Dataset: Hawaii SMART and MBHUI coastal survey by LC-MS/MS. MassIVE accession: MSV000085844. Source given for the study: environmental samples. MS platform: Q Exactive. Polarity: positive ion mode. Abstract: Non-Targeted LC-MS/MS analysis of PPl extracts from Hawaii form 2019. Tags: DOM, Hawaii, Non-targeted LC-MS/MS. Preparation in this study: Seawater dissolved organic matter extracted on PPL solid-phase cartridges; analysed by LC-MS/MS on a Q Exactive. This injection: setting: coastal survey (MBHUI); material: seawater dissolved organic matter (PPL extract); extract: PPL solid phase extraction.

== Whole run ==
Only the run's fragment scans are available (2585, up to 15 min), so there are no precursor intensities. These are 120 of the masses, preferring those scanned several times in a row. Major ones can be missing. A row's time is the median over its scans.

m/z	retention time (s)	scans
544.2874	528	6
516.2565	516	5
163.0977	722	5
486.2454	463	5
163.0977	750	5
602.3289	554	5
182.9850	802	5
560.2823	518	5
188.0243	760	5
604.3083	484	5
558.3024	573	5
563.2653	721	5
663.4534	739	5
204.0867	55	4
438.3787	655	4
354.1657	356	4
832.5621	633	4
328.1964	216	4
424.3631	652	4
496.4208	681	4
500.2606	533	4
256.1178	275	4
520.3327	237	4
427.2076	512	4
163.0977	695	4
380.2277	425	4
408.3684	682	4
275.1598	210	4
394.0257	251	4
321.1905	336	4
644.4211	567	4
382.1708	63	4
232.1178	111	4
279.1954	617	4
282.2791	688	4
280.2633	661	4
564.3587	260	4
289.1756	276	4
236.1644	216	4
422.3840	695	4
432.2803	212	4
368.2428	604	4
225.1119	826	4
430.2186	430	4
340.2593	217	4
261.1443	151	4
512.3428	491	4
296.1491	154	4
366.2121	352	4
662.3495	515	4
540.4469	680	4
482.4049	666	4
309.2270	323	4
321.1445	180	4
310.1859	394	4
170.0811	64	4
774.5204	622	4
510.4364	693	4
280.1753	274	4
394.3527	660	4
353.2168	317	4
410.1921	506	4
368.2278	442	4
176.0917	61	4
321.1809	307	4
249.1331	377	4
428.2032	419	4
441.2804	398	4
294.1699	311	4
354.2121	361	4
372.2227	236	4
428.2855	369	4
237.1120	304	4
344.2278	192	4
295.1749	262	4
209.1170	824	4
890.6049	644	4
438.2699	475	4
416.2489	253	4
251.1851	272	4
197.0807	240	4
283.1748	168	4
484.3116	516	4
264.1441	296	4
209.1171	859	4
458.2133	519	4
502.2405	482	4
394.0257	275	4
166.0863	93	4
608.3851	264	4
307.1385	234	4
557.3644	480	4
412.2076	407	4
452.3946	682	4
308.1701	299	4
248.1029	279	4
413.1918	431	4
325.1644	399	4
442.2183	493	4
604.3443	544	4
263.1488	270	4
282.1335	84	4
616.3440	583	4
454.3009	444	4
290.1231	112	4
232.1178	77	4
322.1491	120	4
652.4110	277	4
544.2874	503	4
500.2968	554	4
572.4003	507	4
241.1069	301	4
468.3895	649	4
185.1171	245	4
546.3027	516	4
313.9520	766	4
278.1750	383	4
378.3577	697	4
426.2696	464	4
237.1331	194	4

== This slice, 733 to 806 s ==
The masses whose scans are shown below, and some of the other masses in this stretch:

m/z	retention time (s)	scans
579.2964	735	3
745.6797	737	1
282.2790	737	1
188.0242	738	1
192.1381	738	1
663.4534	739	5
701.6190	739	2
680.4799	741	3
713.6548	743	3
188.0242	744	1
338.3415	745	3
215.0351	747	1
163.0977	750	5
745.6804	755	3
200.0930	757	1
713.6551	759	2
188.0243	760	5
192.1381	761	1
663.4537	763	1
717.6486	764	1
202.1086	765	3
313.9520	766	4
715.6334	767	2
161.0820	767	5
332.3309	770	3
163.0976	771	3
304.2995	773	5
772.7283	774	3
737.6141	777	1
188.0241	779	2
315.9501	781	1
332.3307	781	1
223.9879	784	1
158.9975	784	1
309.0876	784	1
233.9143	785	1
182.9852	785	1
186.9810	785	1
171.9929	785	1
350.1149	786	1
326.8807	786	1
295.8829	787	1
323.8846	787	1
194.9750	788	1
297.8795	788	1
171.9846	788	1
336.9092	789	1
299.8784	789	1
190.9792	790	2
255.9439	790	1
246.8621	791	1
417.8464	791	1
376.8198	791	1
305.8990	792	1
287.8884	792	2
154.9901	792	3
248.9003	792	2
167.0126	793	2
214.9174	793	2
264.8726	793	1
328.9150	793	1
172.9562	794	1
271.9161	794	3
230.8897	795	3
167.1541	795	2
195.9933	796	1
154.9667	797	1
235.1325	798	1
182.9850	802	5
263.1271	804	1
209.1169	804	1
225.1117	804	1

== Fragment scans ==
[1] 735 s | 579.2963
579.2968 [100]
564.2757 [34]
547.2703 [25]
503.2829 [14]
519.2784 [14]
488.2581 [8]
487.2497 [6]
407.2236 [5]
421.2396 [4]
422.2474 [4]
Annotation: C35H39N4O4+; most likely C35H38N4O4 as [M+H]+. No structure assigned. (p = 0.88). Likely class: Tetrapyrroles and derivatives. This scan alone may not settle the call.
Fragment ions: m/z 487.2497 C32H31N4O+ (loss of C3H8O3) | m/z 488.2581 C32H32N4O+• | m/z 503.2829 C33H35N4O+ (loss of C2H4O3) | m/z 564.2757 C34H36N4O4+• | m/z 579.2968 precursor
Chance of each structure for C35H38N4O4 [M+H]+: 0.10 CCC1=C(C)C2=NC1=CC1=C(C)C3=C(O)CC(=C4NC(=C(C)C5=NC(=C2)C(C(C)=O)=C5C)C(C)C4CCC(=O)OC)C3=N1 | 0.04 CCC(O)=C1C2=NC(=C1C)C=C1NC(=C3CC(=O)C4=C(C)C(=CC5=NC(=C2)C(C)=C5CC)N=C34)C(CCC(=O)OC)C1C | 0.86 not listed

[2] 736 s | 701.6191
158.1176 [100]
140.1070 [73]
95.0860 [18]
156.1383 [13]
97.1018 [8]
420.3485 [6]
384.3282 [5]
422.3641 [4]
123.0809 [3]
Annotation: C44H81N2O4+; most likely C44H80N2O4 as [M+H]+. No structure assigned. This scan alone may not settle the call. (p = 0.77).
Fragment ions: m/z 95.0860 C7H11+ | m/z 97.1018 C7H13+ | m/z 140.1070 C8H14NO+ | m/z 156.1383 C9H18NO+ | m/z 158.1176 C8H16NO2+ | m/z 384.3282 C26H42NO+ | m/z 420.3485 C26H46NO3+ | m/z 422.3641 C26H48NO3+

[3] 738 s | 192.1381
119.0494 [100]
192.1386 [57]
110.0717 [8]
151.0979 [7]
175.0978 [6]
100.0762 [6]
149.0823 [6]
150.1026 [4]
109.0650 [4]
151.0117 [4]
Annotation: The ion is C12H18NO+. (p = 1.00). Likely class: Benzene and substituted derivatives.
Fragment ions: m/z 100.0762 C5H10NO+ (loss of C7H8) | m/z 109.0650 C7H9O+ (loss of C5H9N) | m/z 119.0494 C8H7O+ (loss of C4H11N) | m/z 192.1386 precursor

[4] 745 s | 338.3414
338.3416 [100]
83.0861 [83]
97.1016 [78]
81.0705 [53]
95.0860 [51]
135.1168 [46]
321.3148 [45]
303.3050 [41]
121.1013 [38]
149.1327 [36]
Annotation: C22H44NO+; most likely C22H43NO as [M+H]+. No structure assigned. (p = 0.98). Likely class: Fatty Acyls.
Fragment ions: m/z 81.0705 C6H9+ | m/z 83.0861 C6H11+ | m/z 95.0860 C7H11+ | m/z 97.1016 C7H13+ | m/z 121.1013 C9H13+ | m/z 135.1168 C10H15+ | m/z 149.1327 C11H17+ | m/z 303.3050 C22H39+ (loss of H2O + NH3) | m/z 338.3416 precursor

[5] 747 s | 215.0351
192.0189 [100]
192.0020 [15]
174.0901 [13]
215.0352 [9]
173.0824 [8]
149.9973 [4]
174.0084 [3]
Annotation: Probably not a sample metabolite as such: iron adduct ion, FeC6H13N3O2+. (p = 0.63)

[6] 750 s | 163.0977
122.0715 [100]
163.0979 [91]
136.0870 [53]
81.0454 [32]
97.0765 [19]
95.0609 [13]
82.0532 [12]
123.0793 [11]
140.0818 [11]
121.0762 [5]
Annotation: The ion is C8H11N4+. (p = 1.00).
Fragment ions: m/z 81.0454 C4H5N2+ (loss of C4H6N2) | m/z 95.0609 C5H7N2+ (loss of C3H4N2) | m/z 97.0765 C5H9N2+ (loss of C3H2N2) | m/z 121.0762 C7H9N2+ (loss of CH2N2) | m/z 122.0715 C6H8N3+ (loss of C2H3N) | m/z 123.0793 C6H9N3+• | m/z 136.0870 C7H10N3+ (loss of HCN) | m/z 163.0979 precursor

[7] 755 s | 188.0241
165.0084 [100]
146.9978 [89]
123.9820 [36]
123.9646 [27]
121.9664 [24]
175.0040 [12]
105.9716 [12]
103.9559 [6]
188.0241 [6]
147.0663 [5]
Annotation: Probably not a sample metabolite as such: iron adduct ion, FeC5H12N2O2+. (p = 0.81)

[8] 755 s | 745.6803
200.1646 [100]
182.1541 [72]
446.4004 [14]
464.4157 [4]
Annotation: Ranked ion formulas (unconfirmed): C47H89N2O4+ 0.41.

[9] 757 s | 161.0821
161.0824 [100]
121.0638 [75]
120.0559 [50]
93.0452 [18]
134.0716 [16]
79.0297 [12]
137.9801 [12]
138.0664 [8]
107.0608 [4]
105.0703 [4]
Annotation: The ion is C8H9N4+. (p = 1.00).
Fragment ions: m/z 79.0297 C4H3N2+ (loss of C4H6N2) | m/z 93.0452 C5H5N2+ (loss of C3H4N2) | m/z 107.0608 C6H7N2+ (loss of C2H2N2) | m/z 120.0559 C6H6N3+ (loss of C2H3N) | m/z 121.0638 C6H7N3+• | m/z 134.0716 C7H8N3+ (loss of HCN) | m/z 161.0824 precursor

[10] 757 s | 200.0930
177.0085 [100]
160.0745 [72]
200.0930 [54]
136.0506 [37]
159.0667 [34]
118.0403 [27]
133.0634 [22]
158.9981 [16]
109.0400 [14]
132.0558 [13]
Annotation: The ion is C10H10N5+. This scan alone may not settle the call. (p = 0.91).
Fragment ions: m/z 118.0403 C6H4N3+ (loss of C4H6N2) | m/z 132.0558 C7H6N3+ (loss of C3H4N2) | m/z 133.0634 C7H7N3+• | m/z 159.0667 C8H7N4+ (loss of C2H3N) | m/z 160.0745 C8H8N4+• | m/z 200.0930 precursor

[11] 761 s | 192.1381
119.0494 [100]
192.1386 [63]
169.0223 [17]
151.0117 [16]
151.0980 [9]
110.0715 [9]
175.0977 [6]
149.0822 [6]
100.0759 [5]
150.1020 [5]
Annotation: The ion is C12H18NO+. (p = 1.00). Likely class: Benzene and substituted derivatives.
Fragment ions: m/z 100.0759 C5H10NO+ (loss of C7H8) | m/z 119.0494 C8H7O+ (loss of C4H11N) | m/z 192.1386 precursor

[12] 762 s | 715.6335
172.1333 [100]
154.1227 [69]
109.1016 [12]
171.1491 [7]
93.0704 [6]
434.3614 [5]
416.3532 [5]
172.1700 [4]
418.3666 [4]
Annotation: Ranked ion formulas (unconfirmed): C45H83N2O4+ 0.30. Low-mass fragments fit 172.1333 C9H18NO2+, 154.1227 C9H16NO+, 109.1016 C8H13+, 93.0704 C7H9+.

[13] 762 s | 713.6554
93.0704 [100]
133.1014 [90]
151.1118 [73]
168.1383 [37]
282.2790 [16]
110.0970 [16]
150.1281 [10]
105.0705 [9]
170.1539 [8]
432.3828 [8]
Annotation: Ranked ion formulas (unconfirmed): C46H85N2O3+ 0.74. If right, neutral C46H84N2O3, [M+H]+. If C46H85N2O3+: assigned product ions: 170.1539 C10H20NO+, 168.1383 C10H18NO+, 151.1118 C10H15O+, 150.1281 C10H16N+, 133.1014 C10H13+, 110.0970 C7H12N+, 105.0705 C8H9+, 93.0704 C7H9+.

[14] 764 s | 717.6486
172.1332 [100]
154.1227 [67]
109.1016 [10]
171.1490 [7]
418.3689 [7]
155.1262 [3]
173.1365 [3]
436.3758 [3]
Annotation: Low-mass fragments fit 154.1227 C9H16NO+, 109.1016 C8H13+.

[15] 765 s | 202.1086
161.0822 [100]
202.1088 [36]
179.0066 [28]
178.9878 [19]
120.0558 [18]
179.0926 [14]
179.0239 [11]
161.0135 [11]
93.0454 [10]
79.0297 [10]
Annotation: Tentative composition C10H12N5+. (p = 0.76).
Fragment ions: m/z 79.0297 C4H3N2+ (loss of C6H9N3) | m/z 93.0454 C5H5N2+ (loss of C5H7N3) | m/z 120.0558 C6H6N3+ (loss of C4H6N2) | m/z 161.0822 C8H9N4+ (loss of C2H3N) | m/z 202.1088 precursor

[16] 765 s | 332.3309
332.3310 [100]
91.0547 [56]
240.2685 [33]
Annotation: Benzyl-dimethyl-tetradecylammonium, CCCCCCCCCCCCCC[N+](C)(C)Cc1ccccc1 or a close isomer (C23H42N, [M]+). (p = 0.97). Likely class: Benzene and substituted derivatives.
Fragment ions: m/z 91.0547 C7H7+ | m/z 240.2685 C16H34N+ (loss of C7H8) | m/z 332.3310 precursor

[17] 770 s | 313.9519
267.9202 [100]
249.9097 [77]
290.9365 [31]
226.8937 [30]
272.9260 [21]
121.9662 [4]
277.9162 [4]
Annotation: Likely inorganic or metal-containing ion. (p = 0.80)

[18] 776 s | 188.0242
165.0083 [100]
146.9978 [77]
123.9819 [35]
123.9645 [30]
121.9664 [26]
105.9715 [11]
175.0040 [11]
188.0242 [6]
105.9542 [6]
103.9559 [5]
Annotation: Probably not a sample metabolite as such: iron adduct ion, FeC5H12N2O2+. (p = 0.81)

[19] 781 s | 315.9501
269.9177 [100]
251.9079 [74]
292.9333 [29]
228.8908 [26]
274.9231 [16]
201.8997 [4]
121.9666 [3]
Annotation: Likely inorganic or metal-containing ion. (p = 0.80)

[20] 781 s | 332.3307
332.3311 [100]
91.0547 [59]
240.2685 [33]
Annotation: Benzyl-dimethyl-tetradecylammonium, CCCCCCCCCCCCCC[N+](C)(C)Cc1ccccc1 or a close isomer (C23H42N, [M]+). (p = 0.97).
Fragment ions: m/z 91.0547 C7H7+ | m/z 240.2685 C16H34N+ (loss of C7H8) | m/z 332.3311 precursor

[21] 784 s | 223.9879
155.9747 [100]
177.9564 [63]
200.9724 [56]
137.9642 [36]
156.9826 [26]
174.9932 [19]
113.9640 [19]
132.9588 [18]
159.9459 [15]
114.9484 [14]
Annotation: Likely inorganic or metal-containing ion. (p = 0.80)

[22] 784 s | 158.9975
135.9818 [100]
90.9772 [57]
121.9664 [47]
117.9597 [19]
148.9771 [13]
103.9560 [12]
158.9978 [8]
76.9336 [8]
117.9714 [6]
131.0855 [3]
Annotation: Likely inorganic or metal-containing ion. (p = 0.80)

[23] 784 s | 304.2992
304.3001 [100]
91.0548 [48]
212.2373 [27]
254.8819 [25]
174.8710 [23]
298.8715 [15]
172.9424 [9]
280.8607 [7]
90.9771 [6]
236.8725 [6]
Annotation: The ion is C21H38N+. This scan alone may not settle the call.

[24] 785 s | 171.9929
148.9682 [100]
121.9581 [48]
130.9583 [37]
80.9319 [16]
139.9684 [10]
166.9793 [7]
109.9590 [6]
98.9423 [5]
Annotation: Likely inorganic or metal-containing ion. (p = 0.65)

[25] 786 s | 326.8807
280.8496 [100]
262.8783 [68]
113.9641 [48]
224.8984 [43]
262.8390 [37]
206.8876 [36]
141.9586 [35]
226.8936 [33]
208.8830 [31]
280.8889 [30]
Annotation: Likely inorganic or metal-containing ion. (p = 0.80)

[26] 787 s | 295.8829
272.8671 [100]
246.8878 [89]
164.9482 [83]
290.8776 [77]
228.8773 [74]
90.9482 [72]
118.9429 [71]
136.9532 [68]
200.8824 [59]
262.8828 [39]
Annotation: Likely inorganic or metal-containing ion. (p = 0.80)

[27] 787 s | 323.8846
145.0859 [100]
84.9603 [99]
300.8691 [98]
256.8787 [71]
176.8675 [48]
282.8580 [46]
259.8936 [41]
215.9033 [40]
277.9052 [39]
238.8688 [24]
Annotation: Likely inorganic or metal-containing ion. (p = 0.65)

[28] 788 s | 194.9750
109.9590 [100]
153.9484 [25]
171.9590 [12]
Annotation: Likely inorganic or metal-containing ion. (p = 0.80)

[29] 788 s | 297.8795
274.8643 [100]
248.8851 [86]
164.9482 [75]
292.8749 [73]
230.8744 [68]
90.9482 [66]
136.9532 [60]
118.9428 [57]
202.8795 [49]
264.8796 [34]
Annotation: Likely inorganic or metal-containing ion. (p = 0.65)

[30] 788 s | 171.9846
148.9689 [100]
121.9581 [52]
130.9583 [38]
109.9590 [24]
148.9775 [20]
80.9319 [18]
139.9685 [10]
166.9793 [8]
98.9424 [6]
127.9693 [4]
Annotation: Likely inorganic or metal-containing ion. (p = 0.80)

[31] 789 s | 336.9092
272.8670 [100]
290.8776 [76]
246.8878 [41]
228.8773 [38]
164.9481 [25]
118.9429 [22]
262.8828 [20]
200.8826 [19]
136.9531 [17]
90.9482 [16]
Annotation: Likely inorganic or metal-containing ion. (p = 0.80)

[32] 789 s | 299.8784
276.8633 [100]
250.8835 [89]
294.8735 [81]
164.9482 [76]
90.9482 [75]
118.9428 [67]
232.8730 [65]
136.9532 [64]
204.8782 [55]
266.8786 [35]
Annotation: Likely inorganic or metal-containing ion. (p = 0.80)

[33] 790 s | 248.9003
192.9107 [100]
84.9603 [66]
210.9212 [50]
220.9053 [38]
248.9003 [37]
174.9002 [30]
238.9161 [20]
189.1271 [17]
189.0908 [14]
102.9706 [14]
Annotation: Likely inorganic or metal-containing ion. (p = 0.80)

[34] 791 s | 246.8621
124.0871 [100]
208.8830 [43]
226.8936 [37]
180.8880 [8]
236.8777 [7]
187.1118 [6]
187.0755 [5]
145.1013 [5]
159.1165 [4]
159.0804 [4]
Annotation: Likely inorganic or metal-containing ion. (p = 0.80)

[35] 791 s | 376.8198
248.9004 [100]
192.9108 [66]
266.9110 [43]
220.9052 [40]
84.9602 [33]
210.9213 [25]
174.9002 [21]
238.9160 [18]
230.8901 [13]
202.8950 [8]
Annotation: Likely inorganic or metal-containing ion. (p = 0.80)

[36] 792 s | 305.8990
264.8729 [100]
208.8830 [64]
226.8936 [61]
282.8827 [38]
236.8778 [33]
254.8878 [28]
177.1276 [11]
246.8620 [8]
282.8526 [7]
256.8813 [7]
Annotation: Likely inorganic or metal-containing ion. (p = 0.80)

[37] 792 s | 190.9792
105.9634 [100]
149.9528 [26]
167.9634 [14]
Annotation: Likely inorganic or metal-containing ion. (p = 0.80)

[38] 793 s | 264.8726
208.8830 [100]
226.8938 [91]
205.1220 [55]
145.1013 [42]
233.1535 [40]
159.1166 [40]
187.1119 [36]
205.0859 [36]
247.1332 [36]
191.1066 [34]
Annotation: Likely inorganic or metal-containing ion. This scan alone may not settle the call. (p = 0.78)

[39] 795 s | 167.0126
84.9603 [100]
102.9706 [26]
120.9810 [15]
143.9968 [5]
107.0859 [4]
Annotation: Likely inorganic or metal-containing ion. (p = 0.80)

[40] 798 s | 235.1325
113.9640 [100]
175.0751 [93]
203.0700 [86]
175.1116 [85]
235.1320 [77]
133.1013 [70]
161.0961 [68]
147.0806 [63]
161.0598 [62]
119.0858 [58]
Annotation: Precursor loses C2H4O2 to 175.1116. Low-mass fragments fit 147.0806 C10H11O+, 133.1013 C10H13+, 119.0858 C9H11+.

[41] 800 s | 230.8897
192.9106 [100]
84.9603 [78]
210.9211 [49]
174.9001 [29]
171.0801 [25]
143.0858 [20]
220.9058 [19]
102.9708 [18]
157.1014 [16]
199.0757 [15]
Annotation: Likely inorganic or metal-containing ion. This scan alone may not settle the call. (p = 0.78)

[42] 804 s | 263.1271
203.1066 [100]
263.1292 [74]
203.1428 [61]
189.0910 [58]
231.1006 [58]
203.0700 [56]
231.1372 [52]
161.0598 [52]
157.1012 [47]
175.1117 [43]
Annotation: The ion is C15H19O4+. (p = 1.00).
Fragment ions: m/z 157.1012 C12H13+ (loss of C3H6O4) | m/z 161.0598 C10H9O2+ (loss of C5H10O2) | m/z 175.1117 C12H15O+ (loss of C3H4O3) | m/z 189.0910 C12H13O2+ (loss of C3H6O2) | m/z 203.0700 C12H11O3+ (loss of C3H8O) | m/z 203.1066 C13H15O2+ (loss of C2H4O2) | m/z 263.1292 precursor

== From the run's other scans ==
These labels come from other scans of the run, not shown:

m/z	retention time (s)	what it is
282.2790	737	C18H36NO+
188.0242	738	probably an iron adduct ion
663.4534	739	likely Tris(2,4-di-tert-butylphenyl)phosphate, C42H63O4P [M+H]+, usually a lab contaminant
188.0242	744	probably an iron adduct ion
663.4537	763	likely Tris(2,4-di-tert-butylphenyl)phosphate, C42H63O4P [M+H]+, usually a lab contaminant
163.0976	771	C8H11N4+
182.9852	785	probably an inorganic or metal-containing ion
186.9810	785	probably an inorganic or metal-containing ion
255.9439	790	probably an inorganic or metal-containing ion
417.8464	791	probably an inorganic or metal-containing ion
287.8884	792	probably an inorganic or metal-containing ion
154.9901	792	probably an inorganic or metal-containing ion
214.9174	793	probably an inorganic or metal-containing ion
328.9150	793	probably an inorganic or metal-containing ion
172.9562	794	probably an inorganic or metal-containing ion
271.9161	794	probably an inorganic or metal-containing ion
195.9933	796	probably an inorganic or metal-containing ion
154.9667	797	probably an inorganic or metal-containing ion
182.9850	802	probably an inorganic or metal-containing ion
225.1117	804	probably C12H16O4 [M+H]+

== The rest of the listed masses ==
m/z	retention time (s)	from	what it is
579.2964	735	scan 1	probably C35H38N4O4 [M+H]+
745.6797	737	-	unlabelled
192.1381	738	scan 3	C12H18NO+
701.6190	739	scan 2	probably C44H80N2O4 [M+H]+
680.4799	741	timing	probably [M+NH4]+ of the molecule that gives 663.4534 (likely Tris(2,4-di-tert-butylphenyl)phosphate), usually a lab contaminant
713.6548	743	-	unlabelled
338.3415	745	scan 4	probably C22H43NO [M+H]+
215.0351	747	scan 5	probably an iron adduct ion
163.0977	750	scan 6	C8H11N4+
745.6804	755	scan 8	unlabelled
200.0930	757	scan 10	probably C10H10N5+
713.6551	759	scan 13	unlabelled
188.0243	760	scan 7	probably an iron adduct ion
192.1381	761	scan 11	C12H18NO+
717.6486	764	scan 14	unlabelled
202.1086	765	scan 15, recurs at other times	tentatively C10H12N5+ (perhaps background, or a peak's tail)
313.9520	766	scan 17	probably an inorganic or metal-containing ion
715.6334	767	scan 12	unlabelled
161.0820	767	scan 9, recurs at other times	C8H9N4+ (perhaps background, or a peak's tail)
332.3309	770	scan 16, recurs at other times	Benzyl-dimethyl-tetradecylammonium or an isomer, C23H42N [M]+, usually a lab contaminant (perhaps background, or a peak's tail)
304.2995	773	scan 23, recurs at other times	probably C21H38N+ (perhaps background, or a peak's tail)
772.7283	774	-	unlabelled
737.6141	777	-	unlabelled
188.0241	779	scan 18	probably an iron adduct ion
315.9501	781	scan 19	probably an inorganic or metal-containing ion
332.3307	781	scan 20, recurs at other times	Benzyl-dimethyl-tetradecylammonium or an isomer, C23H42N [M]+, usually a lab contaminant (perhaps background, or a peak's tail)
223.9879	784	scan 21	probably an inorganic or metal-containing ion
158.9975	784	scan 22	probably an inorganic or metal-containing ion
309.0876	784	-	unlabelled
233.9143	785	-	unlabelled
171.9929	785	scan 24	probably an inorganic or metal-containing ion
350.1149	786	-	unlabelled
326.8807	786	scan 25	probably an inorganic or metal-containing ion
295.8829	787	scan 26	probably an inorganic or metal-containing ion
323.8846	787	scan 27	probably an inorganic or metal-containing ion
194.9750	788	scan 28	probably an inorganic or metal-containing ion
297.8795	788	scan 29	probably an inorganic or metal-containing ion
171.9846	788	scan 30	probably an inorganic or metal-containing ion
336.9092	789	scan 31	probably an inorganic or metal-containing ion
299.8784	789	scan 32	probably an inorganic or metal-containing ion
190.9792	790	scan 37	probably an inorganic or metal-containing ion
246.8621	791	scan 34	probably an inorganic or metal-containing ion
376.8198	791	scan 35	probably an inorganic or metal-containing ion
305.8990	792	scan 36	probably an inorganic or metal-containing ion
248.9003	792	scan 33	probably an inorganic or metal-containing ion
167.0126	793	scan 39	probably an inorganic or metal-containing ion
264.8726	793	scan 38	probably an inorganic or metal-containing ion
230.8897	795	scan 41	probably an inorganic or metal-containing ion
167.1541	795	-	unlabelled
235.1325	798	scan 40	unlabelled
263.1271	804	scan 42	C15H19O4+
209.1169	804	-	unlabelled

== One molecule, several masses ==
- At 739 s, 2 masses probably come from one molecule, likely Tris(2,4-di-tert-butylphenyl)phosphate (C42H63O4P), usually a lab contaminant: 663.4534 [M+H]+ and 680.4799 [M+NH4]+.